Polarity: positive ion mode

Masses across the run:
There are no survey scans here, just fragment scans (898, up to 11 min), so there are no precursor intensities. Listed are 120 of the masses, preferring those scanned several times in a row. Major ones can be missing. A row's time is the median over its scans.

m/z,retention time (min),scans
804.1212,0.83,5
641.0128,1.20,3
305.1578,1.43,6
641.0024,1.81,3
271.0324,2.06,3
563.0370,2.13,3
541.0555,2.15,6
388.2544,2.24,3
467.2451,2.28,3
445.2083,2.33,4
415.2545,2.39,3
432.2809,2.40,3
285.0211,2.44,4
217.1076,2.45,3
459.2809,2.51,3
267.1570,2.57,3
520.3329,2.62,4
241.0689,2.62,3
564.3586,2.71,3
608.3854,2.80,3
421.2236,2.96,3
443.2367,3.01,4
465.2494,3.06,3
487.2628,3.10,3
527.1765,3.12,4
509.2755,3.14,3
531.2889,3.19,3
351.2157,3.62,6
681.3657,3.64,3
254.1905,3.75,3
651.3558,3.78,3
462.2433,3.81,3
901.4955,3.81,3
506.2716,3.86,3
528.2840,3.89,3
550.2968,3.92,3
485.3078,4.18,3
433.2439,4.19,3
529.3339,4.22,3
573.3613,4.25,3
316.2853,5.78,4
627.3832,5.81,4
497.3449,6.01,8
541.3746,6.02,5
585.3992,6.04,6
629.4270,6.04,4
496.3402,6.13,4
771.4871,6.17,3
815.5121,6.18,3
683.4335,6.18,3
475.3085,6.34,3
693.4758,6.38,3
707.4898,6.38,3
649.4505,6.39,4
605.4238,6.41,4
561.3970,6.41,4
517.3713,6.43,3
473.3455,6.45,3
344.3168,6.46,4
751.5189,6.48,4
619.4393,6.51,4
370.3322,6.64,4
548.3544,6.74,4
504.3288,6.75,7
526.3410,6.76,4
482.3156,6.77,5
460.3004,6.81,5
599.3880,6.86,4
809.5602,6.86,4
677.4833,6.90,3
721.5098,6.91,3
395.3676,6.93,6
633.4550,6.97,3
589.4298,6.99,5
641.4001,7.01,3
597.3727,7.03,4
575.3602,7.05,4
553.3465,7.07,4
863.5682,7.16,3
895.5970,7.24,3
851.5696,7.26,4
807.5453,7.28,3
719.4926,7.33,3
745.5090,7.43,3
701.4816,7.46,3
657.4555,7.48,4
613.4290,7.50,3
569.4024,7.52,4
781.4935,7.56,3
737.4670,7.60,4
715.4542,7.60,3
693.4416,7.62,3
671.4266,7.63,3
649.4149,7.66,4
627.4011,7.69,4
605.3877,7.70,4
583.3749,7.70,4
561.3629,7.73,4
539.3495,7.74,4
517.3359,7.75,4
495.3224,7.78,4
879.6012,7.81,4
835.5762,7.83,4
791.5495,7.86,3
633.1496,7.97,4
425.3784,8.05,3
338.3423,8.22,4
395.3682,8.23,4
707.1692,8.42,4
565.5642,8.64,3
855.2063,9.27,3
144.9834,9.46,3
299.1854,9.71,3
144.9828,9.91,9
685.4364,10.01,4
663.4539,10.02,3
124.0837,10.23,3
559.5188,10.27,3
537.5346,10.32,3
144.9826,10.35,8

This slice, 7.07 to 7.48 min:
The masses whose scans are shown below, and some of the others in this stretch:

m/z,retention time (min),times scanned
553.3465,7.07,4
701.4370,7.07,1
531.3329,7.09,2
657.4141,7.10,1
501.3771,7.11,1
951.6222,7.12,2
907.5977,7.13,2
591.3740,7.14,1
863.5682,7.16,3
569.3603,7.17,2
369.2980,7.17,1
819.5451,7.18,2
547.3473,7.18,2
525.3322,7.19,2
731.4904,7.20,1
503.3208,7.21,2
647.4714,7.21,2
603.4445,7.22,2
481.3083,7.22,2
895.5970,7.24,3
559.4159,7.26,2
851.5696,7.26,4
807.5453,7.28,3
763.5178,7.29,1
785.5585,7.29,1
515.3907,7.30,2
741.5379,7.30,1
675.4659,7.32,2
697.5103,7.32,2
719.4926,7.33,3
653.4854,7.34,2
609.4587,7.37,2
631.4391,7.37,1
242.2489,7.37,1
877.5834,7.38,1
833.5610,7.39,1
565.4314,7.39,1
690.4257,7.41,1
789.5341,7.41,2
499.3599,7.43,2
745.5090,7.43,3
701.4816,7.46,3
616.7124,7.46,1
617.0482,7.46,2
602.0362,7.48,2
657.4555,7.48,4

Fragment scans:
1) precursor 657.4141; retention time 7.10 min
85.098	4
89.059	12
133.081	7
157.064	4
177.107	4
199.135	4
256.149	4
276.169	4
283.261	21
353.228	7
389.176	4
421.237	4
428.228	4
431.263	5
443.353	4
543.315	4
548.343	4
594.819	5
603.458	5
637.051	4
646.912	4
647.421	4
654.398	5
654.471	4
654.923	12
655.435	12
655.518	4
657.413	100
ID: By mass alone: 89.059 C4H9O2+. Possible markers: 89.059 (polyethylene glycol unit).

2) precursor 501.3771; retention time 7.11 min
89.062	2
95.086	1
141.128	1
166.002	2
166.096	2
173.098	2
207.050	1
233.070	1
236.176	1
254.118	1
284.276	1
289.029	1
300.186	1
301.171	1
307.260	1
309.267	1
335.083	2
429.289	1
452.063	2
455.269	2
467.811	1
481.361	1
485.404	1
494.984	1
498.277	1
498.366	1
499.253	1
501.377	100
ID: Ion formula probably C26H54NaO7+. This ion alone may not settle the call.

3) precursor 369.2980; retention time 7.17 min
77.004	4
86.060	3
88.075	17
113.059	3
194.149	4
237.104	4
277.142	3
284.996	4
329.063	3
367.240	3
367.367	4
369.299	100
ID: By mass alone: 113.059 C6H9O2+, 88.075 C4H10NO+, 86.060 C4H8NO+.

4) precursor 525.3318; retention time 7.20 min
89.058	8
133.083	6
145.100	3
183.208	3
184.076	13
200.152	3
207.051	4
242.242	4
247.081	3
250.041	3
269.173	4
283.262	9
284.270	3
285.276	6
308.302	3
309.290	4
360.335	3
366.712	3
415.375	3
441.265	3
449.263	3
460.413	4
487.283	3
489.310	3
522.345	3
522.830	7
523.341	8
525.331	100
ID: Losses from the precursor: 2 H2O to 489.310. By mass alone: 145.100 C11H13+.

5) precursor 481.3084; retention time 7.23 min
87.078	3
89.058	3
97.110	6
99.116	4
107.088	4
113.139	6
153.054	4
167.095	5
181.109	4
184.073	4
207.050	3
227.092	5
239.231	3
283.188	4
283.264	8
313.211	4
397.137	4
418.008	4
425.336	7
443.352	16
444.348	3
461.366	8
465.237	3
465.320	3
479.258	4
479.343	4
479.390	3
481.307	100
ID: By mass alone: 153.054 C8H9O3+, 99.116 C7H15+.

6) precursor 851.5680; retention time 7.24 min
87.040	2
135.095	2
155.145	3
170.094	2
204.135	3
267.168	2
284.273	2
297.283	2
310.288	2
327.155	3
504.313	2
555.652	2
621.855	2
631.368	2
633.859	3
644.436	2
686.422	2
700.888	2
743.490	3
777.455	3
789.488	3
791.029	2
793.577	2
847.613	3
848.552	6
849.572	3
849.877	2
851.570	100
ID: Ion formula probably C42H84NaO15+. This ion alone may not settle the call.

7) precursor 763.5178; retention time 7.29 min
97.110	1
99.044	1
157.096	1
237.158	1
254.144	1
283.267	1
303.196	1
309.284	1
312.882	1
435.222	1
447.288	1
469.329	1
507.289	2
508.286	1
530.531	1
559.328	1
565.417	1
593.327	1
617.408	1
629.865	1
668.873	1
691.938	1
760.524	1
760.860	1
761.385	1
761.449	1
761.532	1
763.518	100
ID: Ion formula probably C38H76NaO13+. This ion alone may not settle the call.

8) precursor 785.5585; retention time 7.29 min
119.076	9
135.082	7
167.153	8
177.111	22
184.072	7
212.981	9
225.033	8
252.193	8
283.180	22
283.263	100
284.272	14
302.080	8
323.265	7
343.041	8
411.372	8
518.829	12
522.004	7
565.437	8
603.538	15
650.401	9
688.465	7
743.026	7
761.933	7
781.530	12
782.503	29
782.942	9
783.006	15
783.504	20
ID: Ion formula probably C40H81O14+. A better scan would help confirm this.

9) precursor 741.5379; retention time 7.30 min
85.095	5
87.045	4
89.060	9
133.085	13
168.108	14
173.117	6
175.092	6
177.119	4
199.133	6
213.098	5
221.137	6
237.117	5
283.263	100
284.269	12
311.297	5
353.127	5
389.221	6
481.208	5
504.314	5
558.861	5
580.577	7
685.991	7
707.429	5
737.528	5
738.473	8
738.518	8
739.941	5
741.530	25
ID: Tentatively CCCCCCCCCCCCCCCC(=O)OCCOCCOCCOCCOCCOCCOCCOCCOCCOCCOCCO or a related isomer (C38H76O13, [M+H]+). A better scan would help confirm this. Confidence 0.69.

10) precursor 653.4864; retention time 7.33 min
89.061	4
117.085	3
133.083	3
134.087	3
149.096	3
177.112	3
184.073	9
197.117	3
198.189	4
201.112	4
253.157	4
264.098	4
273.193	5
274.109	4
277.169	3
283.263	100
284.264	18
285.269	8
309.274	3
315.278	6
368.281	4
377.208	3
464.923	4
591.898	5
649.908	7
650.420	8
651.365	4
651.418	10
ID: Ion formula probably C34H69O11+. A better scan would help confirm this. Confidence 0.78.

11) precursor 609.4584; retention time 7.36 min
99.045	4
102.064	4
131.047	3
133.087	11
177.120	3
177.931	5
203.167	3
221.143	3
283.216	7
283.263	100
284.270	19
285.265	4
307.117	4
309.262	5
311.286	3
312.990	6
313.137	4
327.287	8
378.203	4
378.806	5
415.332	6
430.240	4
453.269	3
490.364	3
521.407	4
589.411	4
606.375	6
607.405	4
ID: Ion formula probably C32H65O10+. Confidence 0.57.

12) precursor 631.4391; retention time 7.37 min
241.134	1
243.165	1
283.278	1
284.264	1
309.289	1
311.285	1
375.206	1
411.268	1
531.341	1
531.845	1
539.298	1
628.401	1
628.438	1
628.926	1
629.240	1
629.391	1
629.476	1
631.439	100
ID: Ion formula probably C32H64NaO10+. A better scan would help confirm this.

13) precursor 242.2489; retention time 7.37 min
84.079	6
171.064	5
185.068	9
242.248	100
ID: Ion formula probably C15H32NO+. A better scan would help confirm this.

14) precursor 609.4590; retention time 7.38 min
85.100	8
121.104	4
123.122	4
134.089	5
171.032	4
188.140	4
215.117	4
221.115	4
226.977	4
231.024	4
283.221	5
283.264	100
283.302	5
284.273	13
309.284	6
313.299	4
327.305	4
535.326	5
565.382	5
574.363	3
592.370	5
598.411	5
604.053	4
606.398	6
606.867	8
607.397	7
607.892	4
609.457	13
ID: Ion formula probably C32H65O10+. A better scan would help confirm this.

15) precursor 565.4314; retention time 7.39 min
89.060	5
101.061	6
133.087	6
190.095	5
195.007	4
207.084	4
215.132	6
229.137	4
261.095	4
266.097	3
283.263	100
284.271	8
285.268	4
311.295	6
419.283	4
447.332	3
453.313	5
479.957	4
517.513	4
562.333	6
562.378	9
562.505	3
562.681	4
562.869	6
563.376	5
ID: Tentatively CCCCCCCCCCCCCCCC(=O)OCCOCCOCCOCCOCCOCCOCCO or a related isomer (C30H60O9, [M+H]+). Confidence 0.51.

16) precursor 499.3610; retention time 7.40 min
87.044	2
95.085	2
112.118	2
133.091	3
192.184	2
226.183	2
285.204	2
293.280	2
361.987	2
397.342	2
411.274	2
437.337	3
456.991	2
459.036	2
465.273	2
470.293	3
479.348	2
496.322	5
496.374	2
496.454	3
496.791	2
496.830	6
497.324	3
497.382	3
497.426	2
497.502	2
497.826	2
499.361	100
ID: Composition C26H52NaO7+; not identified further. This ion alone may not settle the call.

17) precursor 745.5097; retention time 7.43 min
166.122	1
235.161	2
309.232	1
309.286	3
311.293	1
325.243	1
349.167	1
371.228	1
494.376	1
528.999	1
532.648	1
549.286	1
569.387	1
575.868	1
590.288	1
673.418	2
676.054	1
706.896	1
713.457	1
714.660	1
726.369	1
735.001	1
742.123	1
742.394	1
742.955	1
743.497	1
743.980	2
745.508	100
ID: Composition C38H74NaO12+; not identified further. A better scan would help confirm this.

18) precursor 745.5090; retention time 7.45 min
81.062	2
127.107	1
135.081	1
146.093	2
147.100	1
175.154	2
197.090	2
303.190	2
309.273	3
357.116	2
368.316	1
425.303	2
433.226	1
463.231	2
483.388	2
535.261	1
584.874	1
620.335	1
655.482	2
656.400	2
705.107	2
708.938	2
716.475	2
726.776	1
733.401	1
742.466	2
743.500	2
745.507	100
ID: Composition C38H74NaO12+; not identified further. A better scan would help confirm this.

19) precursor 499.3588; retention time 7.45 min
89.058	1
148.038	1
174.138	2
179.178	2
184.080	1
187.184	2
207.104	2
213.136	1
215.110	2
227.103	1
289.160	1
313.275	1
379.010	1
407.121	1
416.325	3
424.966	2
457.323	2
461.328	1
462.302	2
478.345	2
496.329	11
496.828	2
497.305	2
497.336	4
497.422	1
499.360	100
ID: Ion formula probably C26H52NaO7+. This ion alone may not settle the call.

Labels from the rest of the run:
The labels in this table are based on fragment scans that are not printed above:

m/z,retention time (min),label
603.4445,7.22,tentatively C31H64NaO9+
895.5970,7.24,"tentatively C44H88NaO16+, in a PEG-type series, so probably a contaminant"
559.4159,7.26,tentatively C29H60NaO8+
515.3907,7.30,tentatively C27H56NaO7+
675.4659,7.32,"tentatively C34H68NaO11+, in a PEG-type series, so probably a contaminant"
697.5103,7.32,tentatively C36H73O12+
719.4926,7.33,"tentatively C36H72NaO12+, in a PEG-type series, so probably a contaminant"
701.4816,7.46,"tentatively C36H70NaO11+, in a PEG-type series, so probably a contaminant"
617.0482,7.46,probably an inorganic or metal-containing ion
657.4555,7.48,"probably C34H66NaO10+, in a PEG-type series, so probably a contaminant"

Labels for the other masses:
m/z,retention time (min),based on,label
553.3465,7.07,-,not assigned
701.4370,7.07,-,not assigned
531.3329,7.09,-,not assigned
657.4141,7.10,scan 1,not assigned
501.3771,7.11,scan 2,"tentatively C26H54NaO7+, in a PEG-type series, so probably a contaminant"
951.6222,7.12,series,"probably a PEG-type polymer or detergent, one of a series 44.026 Da apart in neutral mass"
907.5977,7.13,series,"probably a PEG-type polymer or detergent, one of a series 44.026 Da apart in neutral mass"
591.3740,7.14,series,"probably a PEG-type polymer or detergent, one of a series 44.026 Da apart in neutral mass"
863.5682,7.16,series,"probably a PEG-type polymer or detergent, one of a series 44.026 Da apart in neutral mass"
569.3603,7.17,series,"probably a PEG-type polymer or detergent, one of a series 44.026 Da apart in neutral mass"
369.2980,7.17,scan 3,not assigned
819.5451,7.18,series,"probably a PEG-type polymer or detergent, one of a series 44.026 Da apart in neutral mass"
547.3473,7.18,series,"probably a PEG-type polymer or detergent, one of a series 44.026 Da apart in neutral mass"
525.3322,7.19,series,"probably a PEG-type polymer or detergent, one of a series 44.026 Da apart in neutral mass"
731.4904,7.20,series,"probably a PEG-type polymer or detergent, one of a series 44.026 Da apart in neutral mass"
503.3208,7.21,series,"probably a PEG-type polymer or detergent, one of a series 44.026 Da apart in neutral mass"
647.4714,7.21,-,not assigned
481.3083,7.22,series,"probably a PEG-type polymer or detergent, one of a series 44.026 Da apart in neutral mass"
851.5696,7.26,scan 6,"tentatively C42H84NaO15+, in a PEG-type series, so probably a contaminant"
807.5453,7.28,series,"probably a PEG-type polymer or detergent, one of a series 44.026 Da apart in neutral mass"
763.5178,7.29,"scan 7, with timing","probably [M+Na]+ of the molecule that gives 741.5379 (C38H76O13), usually a lab contaminant"
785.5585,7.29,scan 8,tentatively C40H81O14+
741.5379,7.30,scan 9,"tentatively CCCCCCCCCCCCCCCC(=O)OCCOCCOCCOCCOCCOCCOCCOCCOCCOCCOCCO or an isomer, C38H76O13 [M+H]+, usually a lab contaminant"
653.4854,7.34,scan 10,tentatively C34H69O11+
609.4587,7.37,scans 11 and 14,tentatively C32H65O10+
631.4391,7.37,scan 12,"tentatively C32H64NaO10+, in a PEG-type series, so probably a contaminant"
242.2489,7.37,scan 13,tentatively C15H32NO+
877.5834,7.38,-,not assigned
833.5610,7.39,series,"probably a PEG-type polymer or detergent, one of a series 44.026 Da apart in neutral mass"
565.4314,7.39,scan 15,"tentatively CCCCCCCCCCCCCCCC(=O)OCCOCCOCCOCCOCCOCCOCCO or an isomer, C30H60O9 [M+H]+, usually a lab contaminant"
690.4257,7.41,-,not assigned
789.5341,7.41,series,"probably a PEG-type polymer or detergent, one of a series 44.026 Da apart in neutral mass"
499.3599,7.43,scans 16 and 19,probably C26H52NaO7+
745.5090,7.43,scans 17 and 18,"probably C38H74NaO12+, in a PEG-type series, so probably a contaminant"
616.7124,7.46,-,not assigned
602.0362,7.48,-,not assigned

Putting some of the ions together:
- At 7.30 min, 2 masses probably come from one molecule, tentatively CCCCCCCCCCCCCCCC(=O)OCCOCCOCCOCCOCCOCCOCCOCCOCCOCCOCCO or an isomer (C38H76O13), usually a lab contaminant: 741.5379 [M+H]+ and 763.5178 [M+Na]+.